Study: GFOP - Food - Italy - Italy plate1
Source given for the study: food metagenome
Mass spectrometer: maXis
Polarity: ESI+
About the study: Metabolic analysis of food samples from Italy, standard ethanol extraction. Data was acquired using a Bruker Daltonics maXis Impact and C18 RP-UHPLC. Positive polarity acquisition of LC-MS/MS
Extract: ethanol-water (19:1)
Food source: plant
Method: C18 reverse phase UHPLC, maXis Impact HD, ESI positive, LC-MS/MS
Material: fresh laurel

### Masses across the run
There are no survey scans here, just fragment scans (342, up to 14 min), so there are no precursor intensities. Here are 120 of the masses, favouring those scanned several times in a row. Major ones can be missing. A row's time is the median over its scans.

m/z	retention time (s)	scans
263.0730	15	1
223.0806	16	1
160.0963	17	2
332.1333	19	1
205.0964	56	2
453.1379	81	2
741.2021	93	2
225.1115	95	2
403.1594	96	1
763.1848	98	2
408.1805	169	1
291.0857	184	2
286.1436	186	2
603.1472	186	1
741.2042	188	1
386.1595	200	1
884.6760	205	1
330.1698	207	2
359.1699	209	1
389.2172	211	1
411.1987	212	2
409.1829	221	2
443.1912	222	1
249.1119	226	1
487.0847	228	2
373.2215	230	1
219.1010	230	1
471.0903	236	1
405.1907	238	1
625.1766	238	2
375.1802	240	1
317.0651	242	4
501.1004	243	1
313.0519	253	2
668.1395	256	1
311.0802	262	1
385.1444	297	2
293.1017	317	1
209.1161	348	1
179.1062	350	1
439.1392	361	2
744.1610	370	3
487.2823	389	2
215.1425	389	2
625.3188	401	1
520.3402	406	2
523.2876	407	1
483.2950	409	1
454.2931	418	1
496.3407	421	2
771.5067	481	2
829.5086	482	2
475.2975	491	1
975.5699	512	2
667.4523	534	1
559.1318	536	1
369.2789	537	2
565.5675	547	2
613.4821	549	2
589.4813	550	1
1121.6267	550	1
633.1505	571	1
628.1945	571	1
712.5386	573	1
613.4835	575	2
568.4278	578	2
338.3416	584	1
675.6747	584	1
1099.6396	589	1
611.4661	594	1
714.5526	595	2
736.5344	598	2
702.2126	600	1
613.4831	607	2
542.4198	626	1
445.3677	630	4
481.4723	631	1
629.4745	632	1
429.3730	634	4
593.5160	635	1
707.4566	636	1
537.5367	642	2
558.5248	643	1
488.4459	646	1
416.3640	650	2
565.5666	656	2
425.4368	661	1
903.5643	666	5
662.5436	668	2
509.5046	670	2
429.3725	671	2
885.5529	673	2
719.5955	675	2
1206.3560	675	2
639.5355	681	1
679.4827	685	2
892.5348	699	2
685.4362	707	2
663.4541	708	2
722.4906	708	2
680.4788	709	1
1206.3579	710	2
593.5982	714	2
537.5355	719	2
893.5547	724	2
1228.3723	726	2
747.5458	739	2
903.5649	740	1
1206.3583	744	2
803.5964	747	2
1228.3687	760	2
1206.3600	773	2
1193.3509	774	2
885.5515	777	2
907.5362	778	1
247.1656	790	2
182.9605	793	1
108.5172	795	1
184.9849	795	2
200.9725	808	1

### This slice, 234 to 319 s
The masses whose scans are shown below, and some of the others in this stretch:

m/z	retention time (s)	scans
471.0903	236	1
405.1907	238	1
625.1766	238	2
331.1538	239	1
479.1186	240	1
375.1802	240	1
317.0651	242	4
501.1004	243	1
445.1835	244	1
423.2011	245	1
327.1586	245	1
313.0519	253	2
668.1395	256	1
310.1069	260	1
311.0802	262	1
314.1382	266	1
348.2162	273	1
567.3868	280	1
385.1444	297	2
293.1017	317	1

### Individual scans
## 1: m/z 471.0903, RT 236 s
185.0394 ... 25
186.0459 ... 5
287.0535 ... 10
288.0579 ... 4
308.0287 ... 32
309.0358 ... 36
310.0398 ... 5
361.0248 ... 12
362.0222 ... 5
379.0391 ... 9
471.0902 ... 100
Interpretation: [M+Na]+ of C21H20O11; probably Kaempferol-3-O-glucoside, O=c1c(OC2OC(CO)C(O)C(O)C2O)c(-c2ccc(O)cc2)oc2cc(O)cc(O)c12 or a near isomer. (p = 0.79). Class: Flavonoids.
Fragment ions:
  m/z 287.0535 C15H11O6+
  m/z 308.0287 C15H9NaO6+•
  m/z 309.0358 C15H10NaO6+
  m/z 362.0222 C14H11NaO10+•
  m/z 379.0391 C18H12NaO8+
  m/z 471.0902 C21H20NaO11+ precursor

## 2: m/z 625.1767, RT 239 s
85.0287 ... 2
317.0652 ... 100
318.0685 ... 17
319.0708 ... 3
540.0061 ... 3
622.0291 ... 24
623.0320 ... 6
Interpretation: Putatively isorhamnetin-3-O-rutinoside (C28H32O16, [M+H]+): COc1cc(-c2oc3cc(O)cc(O)c3c(=O)c2OC2OC(COC3OC(C)C(O)C(O)C3O)C(O)C(O)C2O)ccc1O Could also be Isorhamnetin 3-O-neohesperidoside (COc1cc(-c2oc3cc(O)cc(O)c3c(=O)c2OC2OC(CO)C(O)C(O)C2OC2OC(C)C(O)C(O)C2O)ccc1O). Compound class: Phenylpropanoids and polyketides > Flavonoids.
Fragment ions:
  m/z 85.0287 C4H5O2+
  m/z 317.0652 C16H13O7+

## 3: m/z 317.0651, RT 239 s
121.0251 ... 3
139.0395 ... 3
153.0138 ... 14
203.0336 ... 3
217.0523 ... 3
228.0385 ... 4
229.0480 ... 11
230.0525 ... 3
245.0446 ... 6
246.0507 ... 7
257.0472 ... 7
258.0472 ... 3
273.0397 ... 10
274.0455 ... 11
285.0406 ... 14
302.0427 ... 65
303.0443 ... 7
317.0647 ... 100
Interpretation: The ion is C16H13O7+. (p = 1.00). Class: Flavonoids. May be an in-source fragment.
Fragment ions:
  m/z 203.0336 C11H7O4+
  m/z 229.0480 C13H9O4+
  m/z 245.0446 C13H9O5+
  m/z 246.0507 C13H10O5+•
  m/z 273.0397 C14H9O6+
  m/z 274.0455 C14H10O6+•
  m/z 302.0427 C15H10O7+•
  m/z 317.0647 C16H13O7+ precursor

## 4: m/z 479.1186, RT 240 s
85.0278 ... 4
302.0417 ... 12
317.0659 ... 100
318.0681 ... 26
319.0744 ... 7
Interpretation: The ion is C22H23O12+. (p = 1.00). Class: Flavonoids.
Fragment ions:
  m/z 302.0417 C15H10O7+•
  m/z 317.0659 C16H13O7+

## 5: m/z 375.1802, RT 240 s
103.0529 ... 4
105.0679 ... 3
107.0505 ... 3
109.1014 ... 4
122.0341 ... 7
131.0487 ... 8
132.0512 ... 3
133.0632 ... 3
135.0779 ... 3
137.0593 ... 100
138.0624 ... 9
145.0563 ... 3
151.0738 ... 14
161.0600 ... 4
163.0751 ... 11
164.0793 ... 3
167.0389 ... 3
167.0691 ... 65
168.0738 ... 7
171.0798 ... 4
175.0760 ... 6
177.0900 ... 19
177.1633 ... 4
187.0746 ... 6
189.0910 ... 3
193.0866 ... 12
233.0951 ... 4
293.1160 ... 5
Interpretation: The ion is C21H27O6+. (p = 1.00).
Fragment ions:
  m/z 109.1014 C8H13+
  m/z 131.0487 C9H7O+
  m/z 137.0593 C8H9O2+
  m/z 151.0738 C9H11O2+
  m/z 161.0600 C10H9O2+
  m/z 163.0751 C10H11O2+
  m/z 167.0691 C9H11O3+
  m/z 177.0900 C11H13O2+
  m/z 187.0746 C12H11O2+
  m/z 293.1160 C19H17O3+
Candidates, with the chance of each:
  COc1cc(CC(CO)C(CO)Cc2cc(OC)c(O)c(OC)c2)ccc1O as [M+H-H2O]+ (0.18)
  COc1cc(CC2COCC2Cc2cc(OC)c(O)c(OC)c2)ccc1O as [M+H]+ (in silico) (0.04)
  none of these (0.78)

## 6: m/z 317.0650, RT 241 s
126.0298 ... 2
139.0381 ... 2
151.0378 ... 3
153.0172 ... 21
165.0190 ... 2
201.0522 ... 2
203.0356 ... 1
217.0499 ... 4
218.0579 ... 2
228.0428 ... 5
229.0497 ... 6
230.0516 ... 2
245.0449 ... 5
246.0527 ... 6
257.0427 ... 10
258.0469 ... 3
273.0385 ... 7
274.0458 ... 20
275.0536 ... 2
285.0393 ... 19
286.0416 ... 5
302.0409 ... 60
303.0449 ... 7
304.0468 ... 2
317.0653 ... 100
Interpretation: The ion is C16H13O7+. (p = 1.00). Class: Flavonoids. May be an in-source fragment.
Fragment ions:
  m/z 151.0378 C8H7O3+
  m/z 153.0172 C7H5O4+
  m/z 217.0499 C12H9O4+
  m/z 229.0497 C13H9O4+
  m/z 245.0449 C13H9O5+
  m/z 257.0427 C14H9O5+
  m/z 273.0385 C14H9O6+
  m/z 274.0458 C14H10O6+•
  m/z 285.0393 C15H9O6+
  m/z 302.0409 C15H10O7+•
  m/z 317.0653 C16H13O7+ precursor

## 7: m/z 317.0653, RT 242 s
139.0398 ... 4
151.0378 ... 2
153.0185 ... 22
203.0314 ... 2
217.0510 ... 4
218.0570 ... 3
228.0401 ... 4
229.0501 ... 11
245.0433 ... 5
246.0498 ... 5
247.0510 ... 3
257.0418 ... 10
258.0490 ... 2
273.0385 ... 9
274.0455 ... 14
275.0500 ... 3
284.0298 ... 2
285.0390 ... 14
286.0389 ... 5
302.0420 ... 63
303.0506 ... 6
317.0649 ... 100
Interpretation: The ion is C16H13O7+. (p = 1.00). Class: Flavonoids. May be an in-source fragment.
Fragment ions:
  m/z 153.0185 C7H5O4+
  m/z 229.0501 C13H9O4+
  m/z 245.0433 C13H9O5+
  m/z 257.0418 C14H9O5+
  m/z 273.0385 C14H9O6+
  m/z 274.0455 C14H10O6+•
  m/z 285.0390 C15H9O6+
  m/z 302.0420 C15H10O7+•
  m/z 303.0506 C15H11O7+
  m/z 317.0649 C16H13O7+ precursor

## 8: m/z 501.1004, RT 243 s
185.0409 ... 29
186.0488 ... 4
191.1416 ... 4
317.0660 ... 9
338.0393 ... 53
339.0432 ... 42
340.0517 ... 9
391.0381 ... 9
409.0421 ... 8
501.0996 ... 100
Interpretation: Ion C22H22NaO12+, likely [M+Na]+ of C22H22O12; structure open. (p = 0.98). Class: Flavonoids.
Fragment ions:
  m/z 185.0409 C6H10NaO5+
  m/z 317.0660 C16H13O7+
  m/z 338.0393 C16H11NaO7+•
  m/z 340.0517 C16H13NaO7+•
  m/z 501.0996 C22H22NaO12+ precursor
Candidates for C22H22O12 [M+Na]+, with the chance of each:
  Rhamnetin 3-galactoside, COc1cc(O)c2c(=O)c(OC3OC(CO)C(O)C(O)C3O)c(-c3ccc(O)c(O)c3)oc2c1 (0.22)
  Isorhamnetin-3-O-glucoside, COc1cc(-c2oc3cc(O)cc(O)c3c(=O)c2OC2OC(CO)C(O)C(O)C2O)ccc1O (0.20)
  none of these (0.58)

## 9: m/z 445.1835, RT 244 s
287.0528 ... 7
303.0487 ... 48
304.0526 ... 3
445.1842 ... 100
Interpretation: Ion formula probably C22H30NaO8+. Another ion of the same compound would help confirm this.

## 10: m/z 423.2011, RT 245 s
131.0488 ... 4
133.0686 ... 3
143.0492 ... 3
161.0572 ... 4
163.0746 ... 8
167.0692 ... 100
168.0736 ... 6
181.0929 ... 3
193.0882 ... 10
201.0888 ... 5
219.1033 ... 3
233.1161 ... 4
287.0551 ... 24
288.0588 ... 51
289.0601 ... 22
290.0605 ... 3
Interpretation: Ion formula probably C22H31O8+. Much of the strong signal is not assigned to this ion.

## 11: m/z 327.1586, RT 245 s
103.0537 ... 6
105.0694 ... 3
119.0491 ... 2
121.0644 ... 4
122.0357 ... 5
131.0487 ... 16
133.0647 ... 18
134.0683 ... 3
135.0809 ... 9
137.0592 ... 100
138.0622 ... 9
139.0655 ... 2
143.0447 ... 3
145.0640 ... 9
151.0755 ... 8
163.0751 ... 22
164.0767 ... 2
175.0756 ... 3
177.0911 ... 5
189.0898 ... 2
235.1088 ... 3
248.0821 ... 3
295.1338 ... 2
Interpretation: The ion is C20H23O4+. (p = 1.00).
Fragment ions:
  m/z 103.0537 C8H7+
  m/z 121.0644 C8H9O+
  m/z 131.0487 C9H7O+
  m/z 133.0647 C9H9O+
  m/z 135.0809 C9H11O+
  m/z 137.0592 C8H9O2+
  m/z 145.0640 C10H9O+
  m/z 151.0755 C9H11O2+
  m/z 163.0751 C10H11O2+
  m/z 177.0911 C11H13O2+

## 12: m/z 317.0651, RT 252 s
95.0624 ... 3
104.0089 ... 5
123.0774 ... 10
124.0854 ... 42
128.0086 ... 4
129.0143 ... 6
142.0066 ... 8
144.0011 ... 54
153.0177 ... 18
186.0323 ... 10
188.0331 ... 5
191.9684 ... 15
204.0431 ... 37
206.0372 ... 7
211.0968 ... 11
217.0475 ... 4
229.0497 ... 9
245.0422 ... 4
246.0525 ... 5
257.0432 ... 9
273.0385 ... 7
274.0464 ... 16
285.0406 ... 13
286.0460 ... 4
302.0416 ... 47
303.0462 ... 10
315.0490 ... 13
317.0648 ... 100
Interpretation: The ion is C16H13O7+.

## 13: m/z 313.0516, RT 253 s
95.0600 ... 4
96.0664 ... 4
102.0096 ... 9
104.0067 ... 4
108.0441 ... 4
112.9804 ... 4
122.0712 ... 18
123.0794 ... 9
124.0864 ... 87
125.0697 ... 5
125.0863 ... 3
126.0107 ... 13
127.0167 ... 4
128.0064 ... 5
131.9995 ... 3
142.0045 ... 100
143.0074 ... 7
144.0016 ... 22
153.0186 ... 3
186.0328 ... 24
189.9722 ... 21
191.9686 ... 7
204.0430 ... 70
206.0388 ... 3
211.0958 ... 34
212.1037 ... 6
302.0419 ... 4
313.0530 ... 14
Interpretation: Tentatively Cc1cc(C)nc(NS(=O)(=O)c2ccc(N)c(Cl)c2)n1 (C12H13ClN4O2S, [M+H]+). (p = 0.65). Class: Benzene and substituted derivatives.
Fragment ions:
  m/z 102.0096 C4H5ClN+
  m/z 112.9804 C3HN2OS+
  m/z 122.0712 C6H8N3+
  m/z 123.0794 C8H11O+
  m/z 124.0864 C6H10N3+
  m/z 125.0697 C6H9N2O+
  m/z 142.0045 C6H5ClNO+
  m/z 186.0328 C6H8N3O2S+
  m/z 189.9722 C6H5ClNO2S+
  m/z 204.0430 C11H9ClN2+•
  m/z 211.0958 C12H11N4+
  m/z 313.0530 C12H14ClN4O2S+ precursor
Candidates for C12H13ClN4O2S [M+H]+, with the chance of each:
  Cc1cc(C)nc(NS(=O)(=O)c2ccc(N)c(Cl)c2)n1 (0.65)
  Cc1cc(C)nc(NS(=O)(=O)c2ccc(N)cc2Cl)n1 (0.05)
  none of these (0.30)

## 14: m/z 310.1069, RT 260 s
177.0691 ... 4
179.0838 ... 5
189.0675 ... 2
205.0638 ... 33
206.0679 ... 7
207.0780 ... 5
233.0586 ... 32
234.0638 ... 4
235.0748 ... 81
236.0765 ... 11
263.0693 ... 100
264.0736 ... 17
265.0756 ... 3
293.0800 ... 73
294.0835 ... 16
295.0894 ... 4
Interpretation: The ion is C18H16NO4+. (p = 0.99).
Fragment ions:
  m/z 177.0691 C14H9+
  m/z 179.0838 C14H11+
  m/z 205.0638 C15H9O+
  m/z 233.0586 C16H9O2+
  m/z 235.0748 C16H11O2+
  m/z 263.0693 C17H11O3+
  m/z 293.0800 C18H13O4+

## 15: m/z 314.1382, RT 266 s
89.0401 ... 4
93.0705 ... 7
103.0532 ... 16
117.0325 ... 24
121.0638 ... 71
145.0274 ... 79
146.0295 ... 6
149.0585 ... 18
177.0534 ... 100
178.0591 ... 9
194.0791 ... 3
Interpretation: [M+H]+, C18H19NO4, COc1cc(C=CC(=O)NCCc2ccc(O)cc2)ccc1O, feruloyltyramine [level 2]. (Phenols).
Fragment ions:
  m/z 93.0705 C7H9+
  m/z 103.0532 C8H7+
  m/z 117.0325 C8H5O+
  m/z 121.0638 C8H9O+ (*CCc1ccc(O)cc1)
  m/z 145.0274 C9H5O2+
  m/z 149.0585 C9H9O2+ (*C=Cc1ccc(O)c(OC)c1)
  m/z 177.0534 C10H9O3+ feruloyl acylium
  m/z 194.0791 C10H12NO3+ (*NC(=O)C=Cc1ccc(O)c(OC)c1)

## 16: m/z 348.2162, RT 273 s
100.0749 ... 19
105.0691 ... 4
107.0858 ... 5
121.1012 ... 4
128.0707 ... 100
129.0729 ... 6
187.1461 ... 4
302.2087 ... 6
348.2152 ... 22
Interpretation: Ion C20H30NO4+, likely [M+H]+ of C20H29NO4; structure open. (p = 0.87). Class: Prenol lipids.
Fragment ions:
  m/z 100.0749 C5H10NO+
  m/z 107.0858 C8H11+
  m/z 121.1012 C9H13+
  m/z 128.0707 C6H10NO2+
  m/z 302.2087 C19H28NO2+
  m/z 348.2152 C20H30NO4+ precursor
Candidates for C20H29NO4 [M+H]+, with the chance of each:
  C=C1CCCC2(C)CC3OC(=O)C(CN4CCCC4C(=O)O)C3CC12 (0.29)
  CC1=CC2OC(=O)C(CN3CCCC3C(=O)O)C2CCC(C)=CCC1 (0.22)
  none of these (0.49)

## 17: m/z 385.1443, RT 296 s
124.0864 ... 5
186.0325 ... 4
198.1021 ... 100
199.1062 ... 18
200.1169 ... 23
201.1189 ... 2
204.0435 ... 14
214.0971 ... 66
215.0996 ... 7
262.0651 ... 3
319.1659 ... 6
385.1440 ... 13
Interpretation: Ion C18H21N6O2S+, likely [M+H]+ of C18H20N6O2S; structure open. (p = 0.97). Class: Benzene and substituted derivatives.
Fragment ions:
  m/z 124.0864 C6H10N3+
  m/z 200.1169 C12H14N3+
  m/z 214.0971 C12H12N3O+
  m/z 319.1659 C18H19N6+
  m/z 385.1440 C18H21N6O2S+ precursor
Candidates for C18H20N6O2S [M+H]+, with the chance of each:
  Cc1cc(C)nc(Nc2ccc(S(=O)(=O)Nc3nc(C)cc(C)n3)cc2)n1 (in silico) (0.23)
  none of these (0.77)

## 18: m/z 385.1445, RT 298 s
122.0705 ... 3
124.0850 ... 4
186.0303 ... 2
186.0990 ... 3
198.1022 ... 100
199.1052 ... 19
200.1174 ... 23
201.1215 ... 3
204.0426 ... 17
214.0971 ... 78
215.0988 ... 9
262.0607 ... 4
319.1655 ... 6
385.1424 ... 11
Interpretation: Ion C18H21N6O2S+, likely [M+H]+ of C18H20N6O2S; structure open. (p = 0.97). Class: Benzene and substituted derivatives.
Fragment ions:
  m/z 200.1174 C12H14N3+
  m/z 214.0971 C12H12N3O+
  m/z 262.0607 C15H8N3O2+
  m/z 319.1655 C18H19N6+
  m/z 385.1424 C18H21N6O2S+ precursor
Candidates for C18H20N6O2S [M+H]+, with the chance of each:
  Cc1cc(C)nc(Nc2ccc(S(=O)(=O)Nc3nc(C)cc(C)n3)cc2)n1 (in silico) (0.23)
  none of these (0.77)

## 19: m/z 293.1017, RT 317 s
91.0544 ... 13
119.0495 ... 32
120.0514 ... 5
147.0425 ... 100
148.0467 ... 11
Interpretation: The ion is C15H17O6+. (p = 0.99). Class: Cinnamic acids and derivatives.
Fragment ions:
  m/z 91.0544 C7H7+
  m/z 119.0495 C8H7O+
  m/z 147.0425 C9H7O2+

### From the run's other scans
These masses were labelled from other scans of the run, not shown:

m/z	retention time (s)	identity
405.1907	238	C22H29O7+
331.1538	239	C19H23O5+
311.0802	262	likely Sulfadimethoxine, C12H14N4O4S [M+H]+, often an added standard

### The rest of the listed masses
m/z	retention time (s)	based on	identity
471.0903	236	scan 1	likely Kaempferol-3-O-glucoside or an isomer, C21H20O11 [M+Na]+
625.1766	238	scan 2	putatively isorhamnetin-3-O-rutinoside or an isomer, C28H32O16 [M+H]+
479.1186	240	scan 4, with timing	probably [M+H]+ of the molecule that gives 501.1004 (C22H22O12)
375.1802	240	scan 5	C21H27O6+
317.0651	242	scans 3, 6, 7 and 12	C16H13O7+
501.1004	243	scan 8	probably C22H22O12 [M+Na]+
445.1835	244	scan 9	tentatively C22H30NaO8+
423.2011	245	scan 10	tentatively C22H31O8+ (the spectrum may be mixed)
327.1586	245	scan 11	C20H23O4+
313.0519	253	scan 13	tentatively Cc1cc(C)nc(NS(=O)(=O)c2ccc(N)c(Cl)c2)n1, C12H13ClN4O2S [M+H]+, often an added standard
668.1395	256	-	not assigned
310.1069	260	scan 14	C18H16NO4+
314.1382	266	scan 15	putatively feruloyltyramine, C18H19NO4 [M+H]+
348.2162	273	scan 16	probably C20H29NO4 [M+H]+
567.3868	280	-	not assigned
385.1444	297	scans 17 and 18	probably C18H20N6O2S [M+H]+
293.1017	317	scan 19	C15H17O6+

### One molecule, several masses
- At 243 s, 2 masses probably come from one molecule, C22H22O12: 501.1004 [M+Na]+ and 479.1186 [M+H]+.